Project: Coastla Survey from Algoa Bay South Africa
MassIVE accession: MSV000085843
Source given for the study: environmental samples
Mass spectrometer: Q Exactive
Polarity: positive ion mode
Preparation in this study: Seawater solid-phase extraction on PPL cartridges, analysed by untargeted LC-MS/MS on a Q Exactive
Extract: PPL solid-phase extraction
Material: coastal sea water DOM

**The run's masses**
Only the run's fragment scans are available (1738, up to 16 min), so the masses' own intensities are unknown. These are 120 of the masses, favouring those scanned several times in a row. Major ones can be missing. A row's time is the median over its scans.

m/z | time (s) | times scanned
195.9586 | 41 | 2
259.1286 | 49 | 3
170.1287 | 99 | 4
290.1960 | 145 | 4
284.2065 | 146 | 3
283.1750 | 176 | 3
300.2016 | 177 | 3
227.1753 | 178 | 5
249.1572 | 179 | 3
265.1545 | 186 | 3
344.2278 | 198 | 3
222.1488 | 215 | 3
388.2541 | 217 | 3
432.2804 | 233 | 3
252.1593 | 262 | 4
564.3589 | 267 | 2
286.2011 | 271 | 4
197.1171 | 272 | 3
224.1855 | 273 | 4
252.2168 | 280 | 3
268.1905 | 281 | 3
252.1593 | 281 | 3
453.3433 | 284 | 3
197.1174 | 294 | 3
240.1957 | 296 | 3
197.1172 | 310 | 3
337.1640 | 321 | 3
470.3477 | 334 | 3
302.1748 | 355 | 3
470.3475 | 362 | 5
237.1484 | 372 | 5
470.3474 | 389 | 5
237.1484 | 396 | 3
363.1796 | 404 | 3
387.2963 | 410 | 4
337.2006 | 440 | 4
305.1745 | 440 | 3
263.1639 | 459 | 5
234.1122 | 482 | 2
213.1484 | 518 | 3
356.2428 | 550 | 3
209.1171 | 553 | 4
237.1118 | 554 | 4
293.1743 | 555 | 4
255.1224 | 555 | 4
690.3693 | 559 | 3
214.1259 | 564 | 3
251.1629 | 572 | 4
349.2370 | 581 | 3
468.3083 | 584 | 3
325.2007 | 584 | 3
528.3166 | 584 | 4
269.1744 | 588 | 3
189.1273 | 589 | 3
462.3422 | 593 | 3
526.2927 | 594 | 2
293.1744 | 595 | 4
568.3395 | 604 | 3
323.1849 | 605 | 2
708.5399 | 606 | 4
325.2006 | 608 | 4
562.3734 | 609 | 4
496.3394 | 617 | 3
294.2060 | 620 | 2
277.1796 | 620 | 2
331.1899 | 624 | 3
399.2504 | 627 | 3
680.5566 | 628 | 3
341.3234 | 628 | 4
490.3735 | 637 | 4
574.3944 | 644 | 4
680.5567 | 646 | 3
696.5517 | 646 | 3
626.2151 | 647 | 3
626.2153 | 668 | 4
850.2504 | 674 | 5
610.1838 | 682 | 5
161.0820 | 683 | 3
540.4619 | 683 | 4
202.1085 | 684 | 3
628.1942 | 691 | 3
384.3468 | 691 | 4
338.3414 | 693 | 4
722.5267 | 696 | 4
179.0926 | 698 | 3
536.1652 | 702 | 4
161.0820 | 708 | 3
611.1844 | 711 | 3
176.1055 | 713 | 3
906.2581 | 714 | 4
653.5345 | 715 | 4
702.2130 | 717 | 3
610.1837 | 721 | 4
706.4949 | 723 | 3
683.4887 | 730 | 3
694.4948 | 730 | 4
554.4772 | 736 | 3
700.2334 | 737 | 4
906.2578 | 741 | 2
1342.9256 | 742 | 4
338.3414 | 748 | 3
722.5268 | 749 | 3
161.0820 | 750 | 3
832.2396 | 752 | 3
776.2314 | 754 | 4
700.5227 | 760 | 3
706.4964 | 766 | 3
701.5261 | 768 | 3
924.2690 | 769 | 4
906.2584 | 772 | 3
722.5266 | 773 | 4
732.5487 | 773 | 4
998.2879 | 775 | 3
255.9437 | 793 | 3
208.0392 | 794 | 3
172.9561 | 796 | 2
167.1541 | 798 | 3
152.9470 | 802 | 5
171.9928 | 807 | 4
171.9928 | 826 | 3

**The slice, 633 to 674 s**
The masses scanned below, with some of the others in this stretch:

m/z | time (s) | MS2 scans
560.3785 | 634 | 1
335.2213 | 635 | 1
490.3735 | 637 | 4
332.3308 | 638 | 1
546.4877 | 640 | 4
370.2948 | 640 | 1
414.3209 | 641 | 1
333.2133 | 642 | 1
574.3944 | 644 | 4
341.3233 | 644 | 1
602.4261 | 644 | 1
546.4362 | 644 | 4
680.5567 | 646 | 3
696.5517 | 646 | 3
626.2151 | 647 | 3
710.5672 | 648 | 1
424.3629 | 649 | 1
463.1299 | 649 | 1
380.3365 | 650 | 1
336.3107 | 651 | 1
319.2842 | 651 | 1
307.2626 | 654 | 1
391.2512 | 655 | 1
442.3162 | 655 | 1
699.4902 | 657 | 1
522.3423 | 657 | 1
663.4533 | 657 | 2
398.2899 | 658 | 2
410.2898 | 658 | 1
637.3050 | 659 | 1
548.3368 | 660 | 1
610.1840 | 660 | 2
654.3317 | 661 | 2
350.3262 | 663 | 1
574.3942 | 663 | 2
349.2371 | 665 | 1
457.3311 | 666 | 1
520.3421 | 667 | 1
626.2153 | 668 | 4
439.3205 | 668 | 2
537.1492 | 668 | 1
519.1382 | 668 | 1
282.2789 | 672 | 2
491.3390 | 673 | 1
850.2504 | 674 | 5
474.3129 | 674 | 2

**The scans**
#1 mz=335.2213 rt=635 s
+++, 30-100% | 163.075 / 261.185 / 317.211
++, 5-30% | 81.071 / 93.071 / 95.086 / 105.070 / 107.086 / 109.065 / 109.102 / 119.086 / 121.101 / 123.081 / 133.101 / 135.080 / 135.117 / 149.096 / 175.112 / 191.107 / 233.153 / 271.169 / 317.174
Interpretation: Ion formula C20H31O4+; adduct and structure open.
Peak formulas, by exact mass:
m/z 81.071 C6H9+
m/z 93.071 C7H9+
m/z 95.086 C7H11+
m/z 105.070 C8H9+
m/z 107.086 C8H11+
m/z 109.065 C7H9O+
m/z 109.102 C8H13+
m/z 119.086 C9H11+
m/z 121.101 C9H13+
m/z 123.081 C8H11O+
m/z 133.101 C10H13+
m/z 135.080 C9H11O+
m/z 135.117 C10H15+
m/z 149.096 C10H13O+
m/z 163.075 C10H11O2+
m/z 175.112 C12H15O+
m/z 191.107 C12H15O2+
m/z 233.153 C15H21O2+
m/z 261.185 C17H25O2+
m/z 271.169 C18H23O2+
m/z 317.211 C20H29O3+

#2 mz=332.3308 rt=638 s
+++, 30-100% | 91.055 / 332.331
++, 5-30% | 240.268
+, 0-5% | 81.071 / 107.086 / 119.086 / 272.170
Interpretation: [M]+ of C23H42N: Benzyl-dimethyl-tetradecylammonium, CCCCCCCCCCCCCC[N+](C)(C)Cc1ccccc1, or an isomer much like it. Likely class: Benzene and substituted derivatives.
Peak formulas, by exact mass:
m/z 91.055 C7H7+
m/z 119.086 C9H11+
m/z 240.268 C16H34N+
m/z 332.331 C23H42N+ (precursor)

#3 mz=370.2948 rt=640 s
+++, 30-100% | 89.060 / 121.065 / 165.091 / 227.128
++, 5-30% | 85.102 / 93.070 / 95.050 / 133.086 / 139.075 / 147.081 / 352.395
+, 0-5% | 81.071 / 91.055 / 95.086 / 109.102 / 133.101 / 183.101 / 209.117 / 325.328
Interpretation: Likely formula C21H36O4 ([M+NH4]+, ion C21H40NO4+). Likely class: Phenol ethers.
Peak formulas, by exact mass:
m/z 85.102 C6H13+
m/z 93.070 C7H9+
m/z 95.050 C6H7O+
m/z 95.086 C7H11+
m/z 121.065 C8H9O+
m/z 139.075 C8H11O2+
m/z 147.081 C10H11O+
m/z 165.091 C10H13O2+
m/z 227.128 C12H19O4+
Possible structures for C21H36O4 [M+NH4]+ (probability):
CCCCCCC(C)(C)c1ccc(OCCOCCOCCO)cc1 29%
other 71%

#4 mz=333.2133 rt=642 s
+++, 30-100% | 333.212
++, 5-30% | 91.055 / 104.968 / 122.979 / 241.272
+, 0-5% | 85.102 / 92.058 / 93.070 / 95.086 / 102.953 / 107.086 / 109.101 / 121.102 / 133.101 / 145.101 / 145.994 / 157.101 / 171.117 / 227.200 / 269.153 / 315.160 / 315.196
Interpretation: By mass alone: 133.101 C10H13+, 121.102 C9H13+, 109.101 C8H13+, 107.086 C8H11+, 95.086 C7H11+, 93.070 C7H9+, 91.055 C7H7+, 85.102 C6H13+.

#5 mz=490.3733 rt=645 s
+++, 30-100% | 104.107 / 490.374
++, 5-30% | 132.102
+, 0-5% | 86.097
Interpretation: Ion formula C26H52NO7+; adduct and structure open.
Peak formulas, by exact mass:
m/z 104.107 C5H14NO+
m/z 132.102 C6H14NO2+
m/z 490.374 C26H52NO7+ (precursor)

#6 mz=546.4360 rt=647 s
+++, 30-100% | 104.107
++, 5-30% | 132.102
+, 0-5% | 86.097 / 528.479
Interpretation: Tentative formulas, best first: C30H60NO7+ 0.89. If C30H60NO7+: fragment formulas: 132.102 C6H14NO2+, 104.107 C5H14NO+.

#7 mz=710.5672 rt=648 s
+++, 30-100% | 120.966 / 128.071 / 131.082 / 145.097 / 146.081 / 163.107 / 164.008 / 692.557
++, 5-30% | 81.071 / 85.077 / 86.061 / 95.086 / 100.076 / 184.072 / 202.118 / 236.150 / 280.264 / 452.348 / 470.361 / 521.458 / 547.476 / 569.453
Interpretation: By mass alone: 146.081 C6H12NO3+, 145.097 C6H13N2O2+, 131.082 C5H11N2O2+, 100.076 C5H10NO+, 95.086 C7H11+, 86.061 C4H8NO+, 85.077 C4H9N2+, 81.071 C6H9+.

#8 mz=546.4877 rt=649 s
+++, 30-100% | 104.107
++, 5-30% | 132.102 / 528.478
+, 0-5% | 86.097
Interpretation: Level 4: C35H63NO3 | [M+H]+.
Peak formulas, by exact mass:
m/z 104.107 C5H14NO+
m/z 132.102 C6H14NO2+
m/z 528.478 C35H62NO2+

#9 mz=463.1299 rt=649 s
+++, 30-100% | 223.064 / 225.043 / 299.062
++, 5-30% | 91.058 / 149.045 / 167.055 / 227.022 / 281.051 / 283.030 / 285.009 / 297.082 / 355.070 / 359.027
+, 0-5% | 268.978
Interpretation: C23H25F3N2O5S, [M+H-2H2O]+, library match (level 2). SMILES N1(S(=O)(=O)c2cccc3c2CC(C(=O)O)C3)C(C)CN(c2ccc(OC(F)(F)F)cc2)CC1C.
Peak formulas, by exact mass:
m/z 91.058 C4H11S+
m/z 227.022 C10H7F2NOS+•
m/z 281.051 C16H11NO2S+•
m/z 283.030 C15H9NO3S+•
m/z 297.082 C20H10FN2+
m/z 299.062 C16H13NO3S+•
m/z 355.070 C19H10F3N2O2+

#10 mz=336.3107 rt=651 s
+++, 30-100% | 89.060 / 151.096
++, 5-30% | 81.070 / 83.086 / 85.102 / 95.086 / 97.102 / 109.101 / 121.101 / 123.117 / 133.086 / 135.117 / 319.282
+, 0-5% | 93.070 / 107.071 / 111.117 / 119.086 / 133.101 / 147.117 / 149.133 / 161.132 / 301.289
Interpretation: Tentatively Triethylene Glycol Monododecyl Ether, CCCCCCCCCCCCOCCOCCOCCO or a related isomer (C18H38O4, [M+NH4]+). Likely class: Organooxygen compounds.
Peak formulas, by exact mass:
m/z 81.070 C6H9+
m/z 83.086 C6H11+
m/z 85.102 C6H13+
m/z 93.070 C7H9+
m/z 95.086 C7H11+
m/z 97.102 C7H13+
m/z 107.071 C4H11O3+
m/z 109.101 C8H13+
m/z 119.086 C9H11+
m/z 121.101 C9H13+
m/z 123.117 C9H15+
m/z 133.101 C10H13+
m/z 135.117 C10H15+
m/z 151.096 C6H15O4+
m/z 161.132 C12H17+

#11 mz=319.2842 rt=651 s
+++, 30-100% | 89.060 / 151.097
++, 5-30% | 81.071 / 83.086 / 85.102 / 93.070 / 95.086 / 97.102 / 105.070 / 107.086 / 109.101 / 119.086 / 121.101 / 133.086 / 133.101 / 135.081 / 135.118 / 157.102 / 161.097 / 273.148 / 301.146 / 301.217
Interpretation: Appears at about the same time as scan 10, and the two masses fit one molecule, C18H38O4, as [M+NH4]+ there and [M+H]+ here. That would make the ion C18H39O4+.
Peak formulas, by exact mass:
m/z 81.071 C6H9+
m/z 83.086 C6H11+
m/z 85.102 C6H13+
m/z 93.070 C7H9+
m/z 95.086 C7H11+
m/z 97.102 C7H13+
m/z 105.070 C8H9+
m/z 107.086 C8H11+
m/z 109.101 C8H13+
m/z 119.086 C9H11+
m/z 121.101 C9H13+
m/z 133.101 C10H13+
m/z 135.118 C10H15+
m/z 151.097 C6H15O4+
Possible structures for C18H38O4 [M+H]+ (probability):
Triethylene Glycol Monododecyl Ether, CCCCCCCCCCCCOCCOCCOCCO 16%
2-[2-[2-(3-methylundecoxy)ethoxy]ethoxy]ethanol, CCCCCCCCC(C)CCOCCOCCOCCO 3%
other 81%

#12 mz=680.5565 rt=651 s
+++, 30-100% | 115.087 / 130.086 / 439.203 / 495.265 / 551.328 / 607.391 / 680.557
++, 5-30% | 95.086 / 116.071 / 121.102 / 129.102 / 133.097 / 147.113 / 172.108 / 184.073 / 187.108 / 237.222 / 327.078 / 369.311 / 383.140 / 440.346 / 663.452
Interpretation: By mass alone: 147.113 C6H15N2O2+, 121.102 C9H13+, 116.071 C5H10NO2+, 115.087 C5H11N2O+, 95.086 C7H11+.

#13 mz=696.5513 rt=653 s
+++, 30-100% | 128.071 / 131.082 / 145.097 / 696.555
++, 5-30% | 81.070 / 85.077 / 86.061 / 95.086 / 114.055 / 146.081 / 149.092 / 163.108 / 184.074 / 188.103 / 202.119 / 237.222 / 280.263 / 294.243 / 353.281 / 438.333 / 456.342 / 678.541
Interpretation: By mass alone: 163.108 C6H15N2O3+, 149.092 C5H13N2O3+, 146.081 C6H12NO3+, 145.097 C6H13N2O2+, 131.082 C5H11N2O2+, 114.055 C5H8NO2+, 95.086 C7H11+, 86.061 C4H8NO+, 85.077 C4H9N2+, 81.070 C6H9+.

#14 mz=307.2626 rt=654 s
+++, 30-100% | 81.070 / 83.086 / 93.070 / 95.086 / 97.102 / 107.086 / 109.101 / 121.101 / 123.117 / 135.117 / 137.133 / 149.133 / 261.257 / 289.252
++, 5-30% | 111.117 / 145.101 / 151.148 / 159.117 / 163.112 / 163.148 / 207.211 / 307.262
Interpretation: Likely formula C20H34O2 ([M+H]+, ion C20H35O2+).
Peak formulas, by exact mass:
m/z 81.070 C6H9+
m/z 83.086 C6H11+
m/z 93.070 C7H9+
m/z 95.086 C7H11+
m/z 97.102 C7H13+
m/z 107.086 C8H11+
m/z 109.101 C8H13+
m/z 111.117 C8H15+
m/z 121.101 C9H13+
m/z 123.117 C9H15+
m/z 135.117 C10H15+
m/z 137.133 C10H17+
m/z 145.101 C11H13+
m/z 149.133 C11H17+
m/z 151.148 C11H19+
m/z 159.117 C12H15+
m/z 163.112 C11H15O+
m/z 163.148 C12H19+
m/z 207.211 C15H27+
m/z 307.262 C20H35O2+ (precursor)

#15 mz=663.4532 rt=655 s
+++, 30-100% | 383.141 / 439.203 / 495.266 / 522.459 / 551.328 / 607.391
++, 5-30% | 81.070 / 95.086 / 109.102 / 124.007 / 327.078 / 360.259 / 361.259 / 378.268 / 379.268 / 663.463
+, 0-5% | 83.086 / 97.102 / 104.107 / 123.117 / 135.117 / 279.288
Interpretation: [M+H]+ of C42H63O4P; probably Tris(2,4-di-tert-butylphenyl)phosphate, CC(C)(C)c1ccc(OP(=O)(Oc2ccc(C(C)(C)C)cc2C(C)(C)C)Oc2ccc(C(C)(C)C)cc2C(C)(C)C)c(C(C)(C)C)c1 or a near isomer.
Peak formulas, by exact mass:
m/z 81.070 C6H9+
m/z 83.086 C6H11+
m/z 95.086 C7H11+
m/z 109.102 C8H13+
m/z 123.117 C9H15+
m/z 327.078 C18H16O4P+
m/z 383.141 C22H24O4P+
m/z 439.203 C26H32O4P+
m/z 495.266 C30H40O4P+
m/z 551.328 C34H48O4P+
m/z 607.391 C38H56O4P+
m/z 663.463 C42H64O4P+ (precursor)
Possible structures for C42H63O4P [M+H]+ (probability):
Tris(2,4-di-tert-butylphenyl)phosphate, CC(C)(C)c1ccc(OP(=O)(Oc2ccc(C(C)(C)C)cc2C(C)(C)C)Oc2ccc(C(C)(C)C)cc2C(C)(C)C)c(C(C)(C)C)c1 48%
tris(3,5-ditert-butylphenyl) phosphate, CC(C)(C)c1cc(OP(=O)(Oc2cc(C(C)(C)C)cc(C(C)(C)C)c2)Oc2cc(C(C)(C)C)cc(C(C)(C)C)c2)cc(C(C)(C)C)c1 13%
tris(2,5-ditert-butylphenyl) phosphate, CC(C)(C)c1ccc(C(C)(C)C)c(OP(=O)(Oc2cc(C(C)(C)C)ccc2C(C)(C)C)Oc2cc(C(C)(C)C)ccc2C(C)(C)C)c1 6%
tris(3,4-ditert-butylphenyl) phosphate, CC(C)(C)c1ccc(OP(=O)(Oc2ccc(C(C)(C)C)c(C(C)(C)C)c2)Oc2ccc(C(C)(C)C)c(C(C)(C)C)c2)cc1C(C)(C)C 5%
other 28%

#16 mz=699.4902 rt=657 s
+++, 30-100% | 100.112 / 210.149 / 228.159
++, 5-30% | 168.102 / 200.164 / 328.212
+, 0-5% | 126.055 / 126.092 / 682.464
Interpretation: [M+NH4]+, C36H63N3O9, O=C1C(C(C)C)OC(=O)C(C(C)CC)N(C)C(=O)C(C(C)C)OC(=O)C(C(C)CC)N(C)C(=O)C(C(C)C)OC(=O)C(C(C)CC)N1C, Enniatin A [level 2] No standard was run, so an isomer is possible.
Peak formulas, by exact mass:
m/z 100.112 C6H14N+
m/z 126.092 C7H12NO+
m/z 200.164 C11H22NO2+
m/z 210.149 C12H20NO2+
m/z 228.159 C12H22NO3+
m/z 682.464 C36H64N3O9+

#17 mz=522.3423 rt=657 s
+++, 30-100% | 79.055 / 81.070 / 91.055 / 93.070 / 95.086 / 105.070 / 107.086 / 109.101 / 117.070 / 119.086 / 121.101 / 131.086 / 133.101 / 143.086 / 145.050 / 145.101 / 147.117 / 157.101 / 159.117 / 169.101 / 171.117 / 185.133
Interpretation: Likely formula C29H44O7 ([M+NH4]+, ion C29H48NO7+).
Peak formulas, by exact mass:
m/z 79.055 C6H7+
m/z 81.070 C6H9+
m/z 91.055 C7H7+
m/z 93.070 C7H9+
m/z 95.086 C7H11+
m/z 105.070 C8H9+
m/z 107.086 C8H11+
m/z 109.101 C8H13+
m/z 117.070 C9H9+
m/z 119.086 C9H11+
m/z 121.101 C9H13+
m/z 131.086 C10H11+
m/z 133.101 C10H13+
m/z 143.086 C11H11+
m/z 145.050 C6H9O4+
m/z 145.101 C11H13+
m/z 147.117 C11H15+
m/z 157.101 C12H13+
m/z 159.117 C12H15+
m/z 169.101 C13H13+
m/z 171.117 C13H15+
m/z 185.133 C14H17+

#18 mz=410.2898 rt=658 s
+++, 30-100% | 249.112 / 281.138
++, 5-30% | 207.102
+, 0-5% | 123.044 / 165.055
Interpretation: Tentative formulas, best first: C23H40NO5+ 0.47.

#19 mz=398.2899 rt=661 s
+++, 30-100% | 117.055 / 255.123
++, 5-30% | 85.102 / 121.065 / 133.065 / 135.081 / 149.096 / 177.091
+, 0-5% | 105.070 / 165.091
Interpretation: Ion formula C22H40NO5+; adduct and structure open. Likely class: Phenol ethers.
Peak formulas, by exact mass:
m/z 85.102 C6H13+
m/z 117.055 C5H9O3+
m/z 121.065 C8H9O+
m/z 133.065 C9H9O+
m/z 135.081 C9H11O+
m/z 149.096 C10H13O+
m/z 177.091 C11H13O2+
m/z 255.123 C13H19O5+

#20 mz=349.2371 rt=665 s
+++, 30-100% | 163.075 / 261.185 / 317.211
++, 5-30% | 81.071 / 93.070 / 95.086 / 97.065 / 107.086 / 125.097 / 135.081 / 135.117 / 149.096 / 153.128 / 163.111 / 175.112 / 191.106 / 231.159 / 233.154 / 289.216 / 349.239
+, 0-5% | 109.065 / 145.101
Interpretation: Likely formula C21H32O4 ([M+H]+, ion C21H33O4+).
Peak formulas, by exact mass:
m/z 81.071 C6H9+
m/z 93.070 C7H9+
m/z 95.086 C7H11+
m/z 97.065 C6H9O+
m/z 107.086 C8H11+
m/z 109.065 C7H9O+
m/z 125.097 C8H13O+
m/z 135.081 C9H11O+
m/z 135.117 C10H15+
m/z 145.101 C11H13+
m/z 149.096 C10H13O+
m/z 153.128 C10H17O+
m/z 163.075 C10H11O2+
m/z 163.111 C11H15O+
m/z 175.112 C12H15O+
m/z 231.159 C12H23O4+
m/z 233.154 C15H21O2+
m/z 261.185 C17H25O2+
m/z 289.216 C19H29O2+
m/z 317.211 C20H29O3+
m/z 349.239 C21H33O4+ (precursor)

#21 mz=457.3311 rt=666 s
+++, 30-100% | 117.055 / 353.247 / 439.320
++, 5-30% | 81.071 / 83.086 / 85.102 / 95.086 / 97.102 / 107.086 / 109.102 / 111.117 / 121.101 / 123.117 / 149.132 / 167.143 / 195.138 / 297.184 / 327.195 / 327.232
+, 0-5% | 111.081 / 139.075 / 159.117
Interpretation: Ion formula C29H45O4+; adduct and structure open.
Peak formulas, by exact mass:
m/z 81.071 C6H9+
m/z 83.086 C6H11+
m/z 85.102 C6H13+
m/z 95.086 C7H11+
m/z 97.102 C7H13+
m/z 107.086 C8H11+
m/z 109.102 C8H13+
m/z 111.081 C7H11O+
m/z 111.117 C8H15+
m/z 117.055 C5H9O3+
m/z 121.101 C9H13+
m/z 123.117 C9H15+
m/z 139.075 C8H11O2+
m/z 149.132 C11H17+
m/z 159.117 C12H15+
m/z 167.143 C11H19O+
m/z 195.138 C12H19O2+
m/z 327.232 C22H31O2+
m/z 353.247 C24H33O2+

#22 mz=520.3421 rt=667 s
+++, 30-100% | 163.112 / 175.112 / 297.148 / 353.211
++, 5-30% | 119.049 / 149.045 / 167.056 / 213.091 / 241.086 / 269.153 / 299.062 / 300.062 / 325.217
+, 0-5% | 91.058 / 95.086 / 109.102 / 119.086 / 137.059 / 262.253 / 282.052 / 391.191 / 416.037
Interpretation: Likely formula C33H42O4 ([M+NH4]+, ion C33H46NO4+).
Peak formulas, by exact mass:
m/z 119.049 C8H7O+
m/z 163.112 C11H15O+
m/z 175.112 C12H15O+
m/z 213.091 C14H13O2+
m/z 241.086 C15H13O3+
m/z 269.153 C18H21O2+
m/z 297.148 C19H21O3+
m/z 325.217 C22H29O2+
m/z 353.211 C23H29O3+

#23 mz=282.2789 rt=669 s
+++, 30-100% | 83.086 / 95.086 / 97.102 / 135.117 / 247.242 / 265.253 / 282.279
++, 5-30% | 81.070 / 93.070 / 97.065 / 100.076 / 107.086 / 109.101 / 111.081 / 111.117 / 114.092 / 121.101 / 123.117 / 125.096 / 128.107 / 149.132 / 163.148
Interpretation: Ion formula C18H36NO+; adduct and structure open. Likely class: Fatty Acyls. May be an in-source fragment.
Peak formulas, by exact mass:
m/z 81.070 C6H9+
m/z 83.086 C6H11+
m/z 93.070 C7H9+
m/z 95.086 C7H11+
m/z 97.065 C6H9O+
m/z 97.102 C7H13+
m/z 100.076 C5H10NO+
m/z 107.086 C8H11+
m/z 109.101 C8H13+
m/z 111.081 C7H11O+
m/z 111.117 C8H15+
m/z 114.092 C6H12NO+
m/z 121.101 C9H13+
m/z 123.117 C9H15+
m/z 125.096 C8H13O+
m/z 128.107 C7H14NO+
m/z 135.117 C10H15+
m/z 149.132 C11H17+
m/z 247.242 C18H31+
m/z 265.253 C18H33O+
m/z 282.279 C18H36NO+ (precursor)

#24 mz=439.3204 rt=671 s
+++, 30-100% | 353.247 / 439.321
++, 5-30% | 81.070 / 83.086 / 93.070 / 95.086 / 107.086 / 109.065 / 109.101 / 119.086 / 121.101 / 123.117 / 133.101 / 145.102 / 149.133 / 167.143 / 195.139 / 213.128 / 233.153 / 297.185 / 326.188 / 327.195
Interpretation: Tentative composition C29H43O3+.
Peak formulas, by exact mass:
m/z 81.070 C6H9+
m/z 83.086 C6H11+
m/z 93.070 C7H9+
m/z 95.086 C7H11+
m/z 107.086 C8H11+
m/z 109.065 C7H9O+
m/z 109.101 C8H13+
m/z 119.086 C9H11+
m/z 121.101 C9H13+
m/z 123.117 C9H15+
m/z 133.101 C10H13+
m/z 145.102 C11H13+
m/z 149.133 C11H17+
m/z 167.143 C11H19O+
m/z 195.139 C12H19O2+
m/z 213.128 C15H17O+
m/z 297.185 C20H25O2+
m/z 327.195 C21H27O3+
m/z 353.247 C24H33O2+
m/z 439.321 C29H43O3+ (precursor)

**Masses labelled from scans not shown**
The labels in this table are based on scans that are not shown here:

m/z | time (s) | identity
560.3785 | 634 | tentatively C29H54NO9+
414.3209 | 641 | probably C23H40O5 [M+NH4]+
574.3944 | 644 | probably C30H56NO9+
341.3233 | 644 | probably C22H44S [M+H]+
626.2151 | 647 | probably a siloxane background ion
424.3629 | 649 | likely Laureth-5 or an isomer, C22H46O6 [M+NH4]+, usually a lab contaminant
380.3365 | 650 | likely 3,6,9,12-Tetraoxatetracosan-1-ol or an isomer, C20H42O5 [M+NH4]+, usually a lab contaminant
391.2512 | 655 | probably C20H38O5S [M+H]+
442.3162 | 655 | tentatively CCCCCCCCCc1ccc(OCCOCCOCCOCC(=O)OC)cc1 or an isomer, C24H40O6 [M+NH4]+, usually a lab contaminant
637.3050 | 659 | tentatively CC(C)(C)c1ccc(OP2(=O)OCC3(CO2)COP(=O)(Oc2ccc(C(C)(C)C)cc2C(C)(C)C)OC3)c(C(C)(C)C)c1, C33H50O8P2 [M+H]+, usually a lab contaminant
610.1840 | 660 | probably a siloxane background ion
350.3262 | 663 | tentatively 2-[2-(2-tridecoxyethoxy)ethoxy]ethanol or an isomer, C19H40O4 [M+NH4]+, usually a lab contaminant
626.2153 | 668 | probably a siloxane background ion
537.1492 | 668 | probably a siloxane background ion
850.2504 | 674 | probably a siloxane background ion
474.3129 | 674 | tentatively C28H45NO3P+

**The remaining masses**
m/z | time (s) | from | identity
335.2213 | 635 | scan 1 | C20H31O4+
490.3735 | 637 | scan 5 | C26H52NO7+
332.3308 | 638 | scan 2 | Benzyl-dimethyl-tetradecylammonium or an isomer, C23H42N [M]+, usually a lab contaminant
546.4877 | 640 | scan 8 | probably C35H63NO3 [M+H]+
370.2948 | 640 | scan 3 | probably C21H36O4 [M+NH4]+
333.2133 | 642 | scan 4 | unlabelled
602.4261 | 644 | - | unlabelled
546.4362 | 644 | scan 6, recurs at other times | unlabelled (perhaps background, or a peak's tail)
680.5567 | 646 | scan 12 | unlabelled
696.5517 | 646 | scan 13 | unlabelled
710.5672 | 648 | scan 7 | unlabelled
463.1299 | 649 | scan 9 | putatively CC1CN(c2ccc(OC(F)(F)F)cc2)CC(C)N1S(=O)(=O)c1cccc2c1CC(C(=O)O)C2, C23H25F3N2O5S [M+H-2H2O]+
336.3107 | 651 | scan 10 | tentatively Triethylene Glycol Monododecyl Ether or an isomer, C18H38O4 [M+NH4]+, usually a lab contaminant
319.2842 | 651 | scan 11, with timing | probably [M+H]+ of the molecule that gives 336.3107 (tentatively Triethylene Glycol Monododecyl Ether or an isomer), usually a lab contaminant
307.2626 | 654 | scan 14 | probably C20H34O2 [M+H]+
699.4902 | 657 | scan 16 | putatively Enniatin A or an isomer, C36H63N3O9 [M+NH4]+
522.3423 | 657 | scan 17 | probably C29H44O7 [M+NH4]+
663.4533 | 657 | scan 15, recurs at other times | likely Tris(2,4-di-tert-butylphenyl)phosphate or an isomer, C42H63O4P [M+H]+, usually a lab contaminant (perhaps background, or a peak's tail)
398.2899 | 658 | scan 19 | C22H40NO5+
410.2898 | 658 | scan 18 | unlabelled
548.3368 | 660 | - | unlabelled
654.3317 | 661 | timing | probably [M+NH4]+ of the molecule that gives 637.3050 (C33H50O8P2), usually a lab contaminant
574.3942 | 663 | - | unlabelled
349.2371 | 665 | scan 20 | probably C21H32O4 [M+H]+
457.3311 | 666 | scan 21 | C29H45O4+
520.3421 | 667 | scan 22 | probably C33H42O4 [M+NH4]+
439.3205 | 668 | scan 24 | tentatively C29H43O3+
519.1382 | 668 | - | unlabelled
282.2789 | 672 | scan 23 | C18H36NO+
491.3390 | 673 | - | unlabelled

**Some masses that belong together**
- At 651 s, 2 masses probably come from one molecule, tentatively Triethylene Glycol Monododecyl Ether or an isomer (C18H38O4), usually a lab contaminant: 336.3107 [M+NH4]+ and 319.2842 [M+H]+.
- At 659 s, 2 masses probably come from one molecule, tentatively CC(C)(C)c1ccc(OP2(=O)OCC3(CO2)COP(=O)(Oc2ccc(C(C)(C)C)cc2C(C)(C)C)OC3)c(C(C)(C)C)c1 (C33H50O8P2), usually a lab contaminant: 637.3050 [M+H]+ and 654.3317 [M+NH4]+.